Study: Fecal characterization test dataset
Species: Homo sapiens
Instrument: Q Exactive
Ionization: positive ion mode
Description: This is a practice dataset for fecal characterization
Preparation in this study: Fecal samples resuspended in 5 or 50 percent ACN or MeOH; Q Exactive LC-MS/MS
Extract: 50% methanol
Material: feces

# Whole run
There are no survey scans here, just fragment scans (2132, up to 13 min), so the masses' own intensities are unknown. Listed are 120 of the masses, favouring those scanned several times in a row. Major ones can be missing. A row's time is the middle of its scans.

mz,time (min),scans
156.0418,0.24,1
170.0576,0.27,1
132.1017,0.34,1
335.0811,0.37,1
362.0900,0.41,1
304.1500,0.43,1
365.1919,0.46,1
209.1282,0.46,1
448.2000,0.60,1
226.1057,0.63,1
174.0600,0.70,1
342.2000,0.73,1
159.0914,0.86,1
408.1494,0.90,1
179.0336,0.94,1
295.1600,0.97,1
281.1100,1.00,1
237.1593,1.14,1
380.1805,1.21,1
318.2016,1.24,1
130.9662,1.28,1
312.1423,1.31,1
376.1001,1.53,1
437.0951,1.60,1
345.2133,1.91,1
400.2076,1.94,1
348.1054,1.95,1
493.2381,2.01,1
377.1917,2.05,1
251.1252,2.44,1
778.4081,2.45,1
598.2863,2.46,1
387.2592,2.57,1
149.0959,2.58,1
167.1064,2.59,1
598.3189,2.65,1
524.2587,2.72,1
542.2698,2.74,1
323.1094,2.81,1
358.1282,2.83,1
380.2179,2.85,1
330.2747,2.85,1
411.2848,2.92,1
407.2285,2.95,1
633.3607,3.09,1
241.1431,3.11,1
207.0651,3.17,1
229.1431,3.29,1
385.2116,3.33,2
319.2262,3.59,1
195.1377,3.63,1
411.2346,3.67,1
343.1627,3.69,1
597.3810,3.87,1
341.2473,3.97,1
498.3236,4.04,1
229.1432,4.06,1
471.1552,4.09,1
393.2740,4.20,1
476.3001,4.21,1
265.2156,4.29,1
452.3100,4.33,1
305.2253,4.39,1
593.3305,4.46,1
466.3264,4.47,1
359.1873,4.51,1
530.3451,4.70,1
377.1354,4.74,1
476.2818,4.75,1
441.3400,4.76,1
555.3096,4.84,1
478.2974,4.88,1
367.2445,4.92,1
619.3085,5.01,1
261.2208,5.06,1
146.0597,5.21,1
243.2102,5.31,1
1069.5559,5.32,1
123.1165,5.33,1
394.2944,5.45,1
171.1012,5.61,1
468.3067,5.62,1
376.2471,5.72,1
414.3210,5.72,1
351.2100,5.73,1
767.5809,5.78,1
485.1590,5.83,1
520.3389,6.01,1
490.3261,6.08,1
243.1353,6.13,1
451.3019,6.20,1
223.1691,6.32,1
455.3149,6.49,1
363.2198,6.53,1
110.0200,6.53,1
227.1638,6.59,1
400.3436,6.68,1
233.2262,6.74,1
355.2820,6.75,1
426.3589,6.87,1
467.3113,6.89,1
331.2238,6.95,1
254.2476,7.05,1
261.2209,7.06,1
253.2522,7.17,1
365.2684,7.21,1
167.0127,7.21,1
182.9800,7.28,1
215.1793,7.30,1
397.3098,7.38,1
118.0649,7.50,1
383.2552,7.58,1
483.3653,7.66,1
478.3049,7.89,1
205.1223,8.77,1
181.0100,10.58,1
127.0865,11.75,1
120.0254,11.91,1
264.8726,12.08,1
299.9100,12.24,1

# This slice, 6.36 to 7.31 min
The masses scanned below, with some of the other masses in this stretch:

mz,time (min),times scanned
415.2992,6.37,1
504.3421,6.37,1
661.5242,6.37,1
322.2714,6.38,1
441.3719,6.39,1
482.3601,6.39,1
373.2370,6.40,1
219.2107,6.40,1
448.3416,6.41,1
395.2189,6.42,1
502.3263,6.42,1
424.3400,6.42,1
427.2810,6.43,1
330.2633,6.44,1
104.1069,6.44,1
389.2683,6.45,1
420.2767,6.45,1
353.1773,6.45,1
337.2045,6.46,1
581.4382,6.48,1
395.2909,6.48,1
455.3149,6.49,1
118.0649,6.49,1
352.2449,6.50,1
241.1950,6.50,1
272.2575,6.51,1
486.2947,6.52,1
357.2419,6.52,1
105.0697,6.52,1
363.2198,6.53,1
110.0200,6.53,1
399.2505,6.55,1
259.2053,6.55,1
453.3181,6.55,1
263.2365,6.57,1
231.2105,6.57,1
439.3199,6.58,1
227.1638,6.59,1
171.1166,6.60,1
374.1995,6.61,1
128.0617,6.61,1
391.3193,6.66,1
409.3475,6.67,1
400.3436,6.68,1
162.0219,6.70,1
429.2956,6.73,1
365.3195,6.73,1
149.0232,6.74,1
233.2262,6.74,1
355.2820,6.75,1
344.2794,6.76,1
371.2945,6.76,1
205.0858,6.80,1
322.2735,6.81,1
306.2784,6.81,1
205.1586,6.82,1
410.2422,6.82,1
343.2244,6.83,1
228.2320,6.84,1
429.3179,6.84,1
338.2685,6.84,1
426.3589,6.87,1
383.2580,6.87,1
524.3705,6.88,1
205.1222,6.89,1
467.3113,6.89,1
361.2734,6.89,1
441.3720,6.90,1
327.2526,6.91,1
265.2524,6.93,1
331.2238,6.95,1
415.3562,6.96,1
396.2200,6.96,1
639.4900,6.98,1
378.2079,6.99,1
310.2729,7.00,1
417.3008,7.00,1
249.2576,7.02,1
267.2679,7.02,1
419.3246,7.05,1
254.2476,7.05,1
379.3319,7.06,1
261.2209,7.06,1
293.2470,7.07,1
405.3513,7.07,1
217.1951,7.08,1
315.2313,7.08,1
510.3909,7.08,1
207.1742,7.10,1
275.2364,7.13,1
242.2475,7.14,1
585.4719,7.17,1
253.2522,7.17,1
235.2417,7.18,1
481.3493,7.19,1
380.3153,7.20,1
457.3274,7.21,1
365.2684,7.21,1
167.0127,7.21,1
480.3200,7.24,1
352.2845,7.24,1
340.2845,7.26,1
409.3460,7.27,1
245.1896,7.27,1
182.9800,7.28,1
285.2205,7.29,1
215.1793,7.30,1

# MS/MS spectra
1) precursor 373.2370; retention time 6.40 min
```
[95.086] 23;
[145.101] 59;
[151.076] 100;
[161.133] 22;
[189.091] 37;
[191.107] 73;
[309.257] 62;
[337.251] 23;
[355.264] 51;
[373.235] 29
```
Ion formula C23H33O4+; adduct and structure open. Estimated probability 1.00.

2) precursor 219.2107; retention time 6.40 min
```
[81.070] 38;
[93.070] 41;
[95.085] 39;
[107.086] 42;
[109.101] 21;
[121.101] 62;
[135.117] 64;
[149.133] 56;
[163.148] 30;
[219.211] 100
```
Ion formula C16H27+; adduct and structure open. Estimated probability 1.00.

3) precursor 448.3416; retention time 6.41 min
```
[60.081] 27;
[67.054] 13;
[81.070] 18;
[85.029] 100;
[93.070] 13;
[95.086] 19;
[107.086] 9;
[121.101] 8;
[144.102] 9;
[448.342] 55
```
CAR 20:4, C27H45NO4, [M+H]+ (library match). Class: acylcarnitine.

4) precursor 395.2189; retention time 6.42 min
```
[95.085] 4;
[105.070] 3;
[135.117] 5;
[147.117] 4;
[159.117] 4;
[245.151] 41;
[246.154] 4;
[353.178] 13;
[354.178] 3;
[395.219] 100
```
Ion formula C23H32NaO4+; adduct and structure open. Estimated probability 0.90.

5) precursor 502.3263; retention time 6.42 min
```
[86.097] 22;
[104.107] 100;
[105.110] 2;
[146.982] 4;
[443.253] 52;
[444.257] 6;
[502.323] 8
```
Fragments: 443.253 C21H41NaO6P+, 146.982 C2H5NaO4P+, 104.107 C5H14NO+, 86.097 C5H12N+. Ion C24H50NNaO6P+, likely [M+Na]+ of C24H50NO6P; structure open. Estimated probability 1.00.

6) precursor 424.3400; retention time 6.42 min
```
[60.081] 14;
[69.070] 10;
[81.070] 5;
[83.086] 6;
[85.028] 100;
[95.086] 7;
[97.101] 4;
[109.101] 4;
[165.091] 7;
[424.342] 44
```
Ion formula C25H46NO4+; adduct and structure open. Estimated probability 1.00. Likely class: Fatty Acyls.

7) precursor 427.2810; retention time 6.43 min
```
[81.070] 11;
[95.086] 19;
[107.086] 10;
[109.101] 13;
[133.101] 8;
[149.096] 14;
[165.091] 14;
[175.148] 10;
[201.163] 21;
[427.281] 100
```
Ion formula probably C25H40NaO4+. Estimated probability 0.59.

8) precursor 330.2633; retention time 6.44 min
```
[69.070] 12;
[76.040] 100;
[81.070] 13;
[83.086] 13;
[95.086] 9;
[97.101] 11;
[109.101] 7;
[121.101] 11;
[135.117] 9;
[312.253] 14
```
Assigned ions: 312.253 C18H34NO3+, 81.070 C6H9+, 76.040 C2H6NO2+. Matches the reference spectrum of 3-hydroxyhexadecanoyl glycine. Formula C18H35NO4, ion [M+H]+, structure CCCCCCCCCCCCCC(O)CC(=O)NCC(=O)O. Chain isomers are possible.

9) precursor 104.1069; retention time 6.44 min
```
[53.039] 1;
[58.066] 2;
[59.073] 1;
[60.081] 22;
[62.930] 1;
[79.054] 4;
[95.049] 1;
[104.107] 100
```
Fragments: 60.081 C3H10N+, 58.066 C3H8N+. [M]+ of C5H14NO: Choline, C[N+](C)(C)CCO. Estimated probability 0.91. Likely class: Organonitrogen compounds.
Chance of each structure for C5H14NO [M]+: 0.91 Choline, C[N+](C)(C)CCO | 0.09 none of these

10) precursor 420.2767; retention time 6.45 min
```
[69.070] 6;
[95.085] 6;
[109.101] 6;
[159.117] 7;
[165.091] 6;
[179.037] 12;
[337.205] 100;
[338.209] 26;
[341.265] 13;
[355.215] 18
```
Ion formula C21H42NO5S+; adduct and structure open. Estimated probability 0.97. Likely class: Carboxylic acids and derivatives.

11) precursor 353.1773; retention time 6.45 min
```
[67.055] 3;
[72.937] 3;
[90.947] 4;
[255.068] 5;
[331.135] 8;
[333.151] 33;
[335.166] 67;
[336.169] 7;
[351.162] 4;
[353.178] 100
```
Ion formula probably C19H29O4S+. This scan alone may not settle the call. Estimated probability 0.77.

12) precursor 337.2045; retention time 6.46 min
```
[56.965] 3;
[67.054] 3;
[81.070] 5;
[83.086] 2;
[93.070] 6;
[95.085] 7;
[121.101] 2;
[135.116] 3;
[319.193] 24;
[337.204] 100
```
Losses from the precursor: H2O to 319.193. Fragments with one fitting formula: 135.116 C10H15+, 95.085 C7H11+, 93.070 C7H9+, 81.070 C6H9+, 67.054 C5H7+.

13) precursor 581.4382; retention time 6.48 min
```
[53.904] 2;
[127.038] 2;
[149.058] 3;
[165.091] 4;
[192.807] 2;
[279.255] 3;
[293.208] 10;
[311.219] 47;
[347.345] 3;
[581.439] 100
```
Ion C32H62NaO7+, likely [M+Na]+ of C32H62O7; structure open. Estimated probability 0.90.

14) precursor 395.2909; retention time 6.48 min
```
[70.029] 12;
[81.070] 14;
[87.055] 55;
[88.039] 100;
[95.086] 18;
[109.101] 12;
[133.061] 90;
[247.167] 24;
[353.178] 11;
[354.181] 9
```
A weak lead: FA 18:2 amide of asparagine, C22H38N2O4, [M+H]+. Estimated probability 0.68.

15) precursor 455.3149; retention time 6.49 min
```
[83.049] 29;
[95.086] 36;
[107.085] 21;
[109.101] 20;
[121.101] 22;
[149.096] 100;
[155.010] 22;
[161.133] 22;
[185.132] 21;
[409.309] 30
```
Ion C29H43O4+, likely [M+H]+ of C29H42O4; structure open. Estimated probability 0.82.

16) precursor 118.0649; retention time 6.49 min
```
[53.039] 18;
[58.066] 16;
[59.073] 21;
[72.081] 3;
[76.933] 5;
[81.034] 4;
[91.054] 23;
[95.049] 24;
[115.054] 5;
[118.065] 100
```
Assigned product ions: 91.054 C7H7+, 53.039 C4H5+. Ion formula C8H8N+; adduct and structure open.

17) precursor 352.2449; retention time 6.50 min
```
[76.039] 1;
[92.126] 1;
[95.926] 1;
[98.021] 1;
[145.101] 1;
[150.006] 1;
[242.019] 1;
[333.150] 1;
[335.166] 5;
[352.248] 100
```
Appears at about the same time as scan 8, and together they fit one molecule, C18H35NO4, as [M+H]+ there and [M+Na]+ here. That would make the ion C18H35NNaO4+.

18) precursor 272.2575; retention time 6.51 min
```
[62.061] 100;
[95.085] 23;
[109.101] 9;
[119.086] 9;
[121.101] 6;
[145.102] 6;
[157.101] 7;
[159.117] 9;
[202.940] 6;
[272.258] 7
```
N-acylethanolamine; NAE 14:0; C16H33NO2; [M+H]+.

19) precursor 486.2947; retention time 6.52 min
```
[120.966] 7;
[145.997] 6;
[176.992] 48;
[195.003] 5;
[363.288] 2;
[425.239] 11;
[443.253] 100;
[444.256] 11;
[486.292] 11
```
Lipid LPE O-18:2 (C23H46NO6P, [M+Na]+); chains and positions are not fixed. Estimated probability 0.90.

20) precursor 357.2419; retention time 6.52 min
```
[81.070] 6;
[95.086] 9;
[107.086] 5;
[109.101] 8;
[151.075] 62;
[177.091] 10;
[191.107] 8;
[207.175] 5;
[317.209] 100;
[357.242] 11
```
Assigned ions: 191.107 C12H15O2+, 177.091 C11H13O2+, 151.075 C9H11O2+, 109.101 C8H13+, 95.086 C7H11+, 81.070 C6H9+. Ion formula C23H33O3+; adduct and structure open.

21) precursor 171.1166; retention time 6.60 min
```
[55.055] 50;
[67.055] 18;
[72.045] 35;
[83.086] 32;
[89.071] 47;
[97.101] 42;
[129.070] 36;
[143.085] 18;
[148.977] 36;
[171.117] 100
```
Ion formula probably C13H15+.

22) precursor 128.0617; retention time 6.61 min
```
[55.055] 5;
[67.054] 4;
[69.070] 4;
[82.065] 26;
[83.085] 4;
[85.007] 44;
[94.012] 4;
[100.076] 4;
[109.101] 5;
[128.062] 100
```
Fragments with one fitting formula: 67.054 C5H7+.

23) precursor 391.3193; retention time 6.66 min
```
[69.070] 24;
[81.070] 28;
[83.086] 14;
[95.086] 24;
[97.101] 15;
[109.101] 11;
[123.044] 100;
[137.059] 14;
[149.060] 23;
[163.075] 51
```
Ion C25H43O3+, likely [M+H]+ of C25H42O3; structure open. Estimated probability 0.71.
Chance of each structure for C25H42O3 [M+H]+: 0.06 OCCCCCCCCC=CCCCCCCCCCc1cc(O)cc(O)c1 (in silico) | 0.04 CC(=O)CCCCCCCCCCCCCCCCCc1cc(O)cc(O)c1 (in silico) | 0.90 none of these

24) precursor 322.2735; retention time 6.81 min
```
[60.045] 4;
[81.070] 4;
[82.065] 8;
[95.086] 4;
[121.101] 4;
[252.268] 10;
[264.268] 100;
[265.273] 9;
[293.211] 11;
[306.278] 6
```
Fragments: 264.268 C18H34N+, 252.268 C17H34N+, 121.101 C9H13+, 95.086 C7H11+, 82.065 C5H8N+, 81.070 C6H9+. Lipid Cer 20:1;O3 (C20H39NO4, [M+H-2H2O]+); chains and positions are not fixed. Estimated probability 0.96.

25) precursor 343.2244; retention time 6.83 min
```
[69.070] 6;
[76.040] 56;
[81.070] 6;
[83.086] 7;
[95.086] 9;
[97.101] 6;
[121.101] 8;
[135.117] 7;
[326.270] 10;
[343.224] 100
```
Ion formula C20H32NaO3+; adduct and structure open. This ion alone may not settle the call.

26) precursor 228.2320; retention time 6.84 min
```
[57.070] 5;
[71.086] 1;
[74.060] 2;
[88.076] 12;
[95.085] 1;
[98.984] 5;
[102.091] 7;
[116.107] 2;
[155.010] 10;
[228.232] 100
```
Fragment formulas: 102.091 C5H12NO+, 88.076 C4H10NO+. Likely Tetradecanamide, CCCCCCCCCCCCCC(N)=O or a close isomer (C14H29NO, [M+H]+). Estimated probability 0.84. Likely class: Fatty Acyls.

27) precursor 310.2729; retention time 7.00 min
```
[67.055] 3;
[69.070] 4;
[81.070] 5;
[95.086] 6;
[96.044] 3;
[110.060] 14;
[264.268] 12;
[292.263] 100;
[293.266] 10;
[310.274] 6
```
Peaks explained: 292.263 C19H34NO+, 110.060 C6H8NO+. Ion formula C19H36NO2+; adduct and structure open. Estimated probability 1.00.

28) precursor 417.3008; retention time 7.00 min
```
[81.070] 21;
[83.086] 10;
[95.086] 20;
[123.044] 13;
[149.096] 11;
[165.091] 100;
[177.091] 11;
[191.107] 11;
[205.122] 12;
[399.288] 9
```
Fragments: 165.091 C10H13O2+, 123.044 C7H7O2+, 95.086 C7H11+, 81.070 C6H9+. Ion C26H41O4+, likely [M+H]+ of C26H40O4; structure open. Estimated probability 0.73.

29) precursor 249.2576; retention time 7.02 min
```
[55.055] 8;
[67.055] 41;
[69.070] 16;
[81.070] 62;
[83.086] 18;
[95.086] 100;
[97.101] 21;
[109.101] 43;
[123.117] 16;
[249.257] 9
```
Ion formula C18H33+; adduct and structure open. Estimated probability 1.00.

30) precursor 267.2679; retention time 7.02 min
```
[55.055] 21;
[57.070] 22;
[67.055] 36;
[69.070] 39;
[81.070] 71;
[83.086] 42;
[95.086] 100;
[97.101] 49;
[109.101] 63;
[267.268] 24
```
Ion formula C18H35O+; adduct and structure open. Estimated probability 1.00. Likely class: Fatty Acyls.

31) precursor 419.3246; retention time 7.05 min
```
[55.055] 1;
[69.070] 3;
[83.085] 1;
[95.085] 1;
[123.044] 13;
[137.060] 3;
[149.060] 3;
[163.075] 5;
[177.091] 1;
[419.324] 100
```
Ion formula probably C23H44N2NaO3+. This ion alone may not settle the call. Estimated probability 0.85.

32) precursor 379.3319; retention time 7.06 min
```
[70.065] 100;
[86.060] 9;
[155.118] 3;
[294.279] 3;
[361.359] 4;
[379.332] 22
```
Ion formula probably C23H43N2O2+. This ion alone may not settle the call. Estimated probability 0.55.

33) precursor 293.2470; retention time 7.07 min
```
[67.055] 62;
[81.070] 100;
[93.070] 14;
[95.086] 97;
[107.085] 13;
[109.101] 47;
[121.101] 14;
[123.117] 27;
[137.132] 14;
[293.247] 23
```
A weak lead: FA 18:3 methyl ester, C19H32O2, [M+H]+. Estimated probability 0.84.

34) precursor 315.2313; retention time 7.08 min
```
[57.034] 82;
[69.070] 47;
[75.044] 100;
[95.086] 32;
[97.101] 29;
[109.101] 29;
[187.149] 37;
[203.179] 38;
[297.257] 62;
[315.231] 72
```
Fragment formulas: 203.179 C15H23+, 187.149 C14H19+, 95.086 C7H11+, 75.044 C3H7O2+, 69.070 C5H9+, 57.034 C3H5O+. Ion formula C21H31O2+; adduct and structure open. Estimated probability 0.90.

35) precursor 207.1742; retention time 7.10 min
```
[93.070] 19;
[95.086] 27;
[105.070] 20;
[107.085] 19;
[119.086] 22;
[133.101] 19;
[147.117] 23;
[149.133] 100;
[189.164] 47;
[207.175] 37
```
Ion formula C14H23O+; adduct and structure open. Estimated probability 1.00.
Chance of each structure for C14H22O [M+H]+: 0.10 alpha-Irone, CC(=O)C=CC1C(C)=CCC(C)C1(C)C | 0.90 none of these

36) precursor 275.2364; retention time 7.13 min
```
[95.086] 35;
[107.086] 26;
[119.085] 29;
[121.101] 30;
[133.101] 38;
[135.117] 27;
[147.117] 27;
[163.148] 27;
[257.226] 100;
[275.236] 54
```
Comes out with scan 33, and together they fit one molecule, C19H32O2, as [M+H]+ there and [M+H-H2O]+ here. The ion is then C19H31O+.

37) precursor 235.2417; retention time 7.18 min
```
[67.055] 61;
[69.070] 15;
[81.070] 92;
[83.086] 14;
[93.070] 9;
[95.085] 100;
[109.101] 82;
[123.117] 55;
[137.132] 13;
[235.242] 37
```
Assigned ions: 109.101 C8H13+, 95.085 C7H11+, 81.070 C6H9+, 67.055 C5H7+. Ion formula C17H31+; adduct and structure open. Estimated probability 1.00.
Chance of each structure: 0.07 heptadeca-8,10-dien-7-ol, CCCCCCC=CC=CC(O)CCCCCC as [M+H-H2O]+ | 0.07 heptadeca-9,11-dien-8-ol, CCCCCC=CC=CC(O)CCCCCCC as [M+H-H2O]+ | 0.07 heptadeca-7,9-dien-6-ol, CCCCCCCC=CC=CC(O)CCCCC as [M+H-H2O]+ | 0.07 3Z,6Z,9Z-Heptadecatriene, CCC=CCC=CCC=CCCCCCCC as [M+H]+ | 0.72 none of these

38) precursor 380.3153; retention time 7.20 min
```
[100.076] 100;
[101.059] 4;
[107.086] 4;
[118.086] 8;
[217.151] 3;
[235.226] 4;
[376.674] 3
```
A weak lead: FA 18:2 amide of valine, C23H41NO3, [M+H]+. Estimated probability 0.53.

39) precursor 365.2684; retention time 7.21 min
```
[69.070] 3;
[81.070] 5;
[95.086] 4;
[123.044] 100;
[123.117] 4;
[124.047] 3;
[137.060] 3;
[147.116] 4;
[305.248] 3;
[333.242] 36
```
Ion formula C22H37O4+; adduct and structure open. This scan alone may not settle the call. Estimated probability 0.94.

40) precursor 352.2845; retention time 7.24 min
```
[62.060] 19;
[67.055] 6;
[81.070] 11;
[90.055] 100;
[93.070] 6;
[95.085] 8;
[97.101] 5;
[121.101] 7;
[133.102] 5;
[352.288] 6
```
Fragments: 121.101 C9H13+, 95.085 C7H11+, 90.055 C3H8NO2+, 81.070 C6H9+, 67.055 C5H7+, 62.060 C2H8NO+. Tentative: FA 18:2 amide of alanine (C21H37NO3, [M+H]+). Compound class: N-acyl amide.

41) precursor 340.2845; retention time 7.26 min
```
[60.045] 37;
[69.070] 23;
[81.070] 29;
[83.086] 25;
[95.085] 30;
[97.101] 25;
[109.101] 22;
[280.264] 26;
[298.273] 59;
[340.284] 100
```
Ion formula C20H38NO3+; adduct and structure open. Estimated probability 1.00.

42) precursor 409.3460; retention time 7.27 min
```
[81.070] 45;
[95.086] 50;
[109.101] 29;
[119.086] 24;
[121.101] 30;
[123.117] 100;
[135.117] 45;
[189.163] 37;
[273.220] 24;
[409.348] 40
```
Fragments: 135.117 C10H15+, 123.117 C9H15+, 95.086 C7H11+. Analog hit: Protopanaxadiol | CC(C)=CCCC(C)(O)C1CCC2(C)C1C(O)CC1C3(C)CCC(O)C(C)(C)C3CCC12C | [M+H-2H2O]+ | delta -16.0313 | -CH4. (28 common, 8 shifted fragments) Ion formula C29H45O+. The scaffold is a hypothesis.

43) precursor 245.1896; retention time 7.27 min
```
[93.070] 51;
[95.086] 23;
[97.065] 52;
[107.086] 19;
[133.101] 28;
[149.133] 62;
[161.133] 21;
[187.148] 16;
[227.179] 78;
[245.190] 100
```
Ion formula C17H25O+; adduct and structure open. Estimated probability 1.00.

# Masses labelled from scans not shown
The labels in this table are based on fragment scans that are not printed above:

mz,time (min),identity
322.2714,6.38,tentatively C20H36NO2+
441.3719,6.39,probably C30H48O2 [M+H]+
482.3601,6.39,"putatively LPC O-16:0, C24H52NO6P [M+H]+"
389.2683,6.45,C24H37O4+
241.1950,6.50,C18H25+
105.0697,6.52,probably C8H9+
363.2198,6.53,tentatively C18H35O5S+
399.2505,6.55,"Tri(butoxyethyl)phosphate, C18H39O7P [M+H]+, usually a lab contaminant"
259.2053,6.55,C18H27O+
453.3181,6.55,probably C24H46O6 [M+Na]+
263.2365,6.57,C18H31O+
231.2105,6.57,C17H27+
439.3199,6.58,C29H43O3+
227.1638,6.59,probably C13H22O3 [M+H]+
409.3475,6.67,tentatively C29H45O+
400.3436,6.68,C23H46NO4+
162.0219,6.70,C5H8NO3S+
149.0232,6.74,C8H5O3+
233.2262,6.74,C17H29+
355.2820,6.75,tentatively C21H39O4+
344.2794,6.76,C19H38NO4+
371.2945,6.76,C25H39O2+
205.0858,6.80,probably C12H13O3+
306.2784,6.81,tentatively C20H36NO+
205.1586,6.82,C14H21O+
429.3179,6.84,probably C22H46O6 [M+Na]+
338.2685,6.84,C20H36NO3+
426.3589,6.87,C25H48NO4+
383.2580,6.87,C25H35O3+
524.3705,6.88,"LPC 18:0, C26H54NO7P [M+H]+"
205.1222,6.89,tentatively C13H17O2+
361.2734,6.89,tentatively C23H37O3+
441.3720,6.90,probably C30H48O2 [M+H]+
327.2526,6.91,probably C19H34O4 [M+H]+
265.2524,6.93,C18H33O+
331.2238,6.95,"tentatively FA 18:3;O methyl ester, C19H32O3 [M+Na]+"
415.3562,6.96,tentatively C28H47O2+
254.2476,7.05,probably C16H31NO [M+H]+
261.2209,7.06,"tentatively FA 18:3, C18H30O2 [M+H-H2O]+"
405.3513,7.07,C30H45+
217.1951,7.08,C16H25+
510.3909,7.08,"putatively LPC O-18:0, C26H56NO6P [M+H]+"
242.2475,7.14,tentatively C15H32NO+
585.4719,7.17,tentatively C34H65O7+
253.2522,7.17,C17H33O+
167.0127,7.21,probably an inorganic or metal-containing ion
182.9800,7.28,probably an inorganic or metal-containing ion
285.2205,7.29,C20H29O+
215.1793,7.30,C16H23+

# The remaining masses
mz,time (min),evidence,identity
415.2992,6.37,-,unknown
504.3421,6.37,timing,probably [M+Na]+ of the molecule that gives 482.3601 (putatively LPC O-16:0)
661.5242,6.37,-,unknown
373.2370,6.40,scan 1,C23H33O4+
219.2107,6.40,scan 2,C16H27+
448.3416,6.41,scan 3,"putatively CAR 20:4, C27H45NO4 [M+H]+"
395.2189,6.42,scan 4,C23H32NaO4+
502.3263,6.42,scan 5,probably C24H50NO6P [M+Na]+
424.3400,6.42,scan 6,C25H46NO4+
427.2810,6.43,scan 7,tentatively C25H40NaO4+
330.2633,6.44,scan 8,"putatively 3-hydroxyhexadecanoyl glycine or an isomer, C18H35NO4 [M+H]+"
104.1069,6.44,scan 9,"Choline, C5H14NO [M]+"
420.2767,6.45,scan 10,C21H42NO5S+
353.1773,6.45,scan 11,tentatively C19H29O4S+
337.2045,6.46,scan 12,unknown
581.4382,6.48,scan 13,probably C32H62O7 [M+Na]+
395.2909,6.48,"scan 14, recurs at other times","tentatively FA 18:2 amide of asparagine, C22H38N2O4 [M+H]+ (perhaps background, or a peak's tail)"
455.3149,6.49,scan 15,probably C29H42O4 [M+H]+
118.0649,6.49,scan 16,probably C8H8N+
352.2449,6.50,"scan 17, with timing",probably [M+Na]+ of the molecule that gives 330.2633 (putatively 3-hydroxyhexadecanoyl glycine or an isomer)
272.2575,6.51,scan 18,"NAE 14:0, C16H33NO2 [M+H]+"
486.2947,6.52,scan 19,"LPE O-18:2, C23H46NO6P [M+Na]+"
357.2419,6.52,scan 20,probably C23H33O3+
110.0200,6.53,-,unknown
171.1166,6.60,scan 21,tentatively C13H15+
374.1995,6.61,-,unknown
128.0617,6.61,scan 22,unknown
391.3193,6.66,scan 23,probably C25H42O3 [M+H]+
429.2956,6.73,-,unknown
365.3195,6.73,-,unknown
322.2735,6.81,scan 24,"Cer 20:1;O3, C20H39NO4 [M+H-2H2O]+"
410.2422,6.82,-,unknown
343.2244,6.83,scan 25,probably C20H32NaO3+
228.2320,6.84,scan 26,"likely Tetradecanamide or an isomer, C14H29NO [M+H]+, usually a lab contaminant"
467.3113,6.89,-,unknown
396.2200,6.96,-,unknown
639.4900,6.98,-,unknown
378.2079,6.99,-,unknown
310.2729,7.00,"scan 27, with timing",probably [M+NH4]+ of the molecule that gives 293.2470 (tentatively FA 18:3 methyl ester)
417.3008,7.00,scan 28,probably C26H40O4 [M+H]+
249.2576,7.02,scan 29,C18H33+
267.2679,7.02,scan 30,C18H35O+
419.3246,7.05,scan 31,tentatively C23H44N2NaO3+
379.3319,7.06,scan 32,tentatively C23H43N2O2+
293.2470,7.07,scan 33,"tentatively FA 18:3 methyl ester, C19H32O2 [M+H]+"
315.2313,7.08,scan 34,C21H31O2+
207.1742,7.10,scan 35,C14H23O+
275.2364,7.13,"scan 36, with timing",probably [M+H-H2O]+ of the molecule that gives 293.2470 (tentatively FA 18:3 methyl ester)
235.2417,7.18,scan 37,C17H31+
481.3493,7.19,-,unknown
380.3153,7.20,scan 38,"tentatively FA 18:2 amide of valine, C23H41NO3 [M+H]+"
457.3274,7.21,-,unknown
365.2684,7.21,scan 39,probably C22H37O4+
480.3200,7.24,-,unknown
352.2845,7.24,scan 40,"tentatively FA 18:2 amide of alanine or an isomer, C21H37NO3 [M+H]+"
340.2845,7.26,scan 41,C20H38NO3+
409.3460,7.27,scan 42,C29H45O+
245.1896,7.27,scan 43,C17H25O+

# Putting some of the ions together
- At 6.39 min, 2 masses probably come from one molecule, putatively LPC O-16:0 (C24H52NO6P): 482.3601 [M+H]+ and 504.3421 [M+Na]+.
- At 6.44 min, 2 masses probably come from one molecule, putatively 3-hydroxyhexadecanoyl glycine or an isomer (C18H35NO4): 330.2633 [M+H]+ and 352.2449 [M+Na]+.
- At 7.07 min, 3 masses probably come from one molecule, tentatively FA 18:3 methyl ester (C19H32O2): 293.2470 [M+H]+, 310.2729 [M+NH4]+ and 275.2364 [M+H-H2O]+.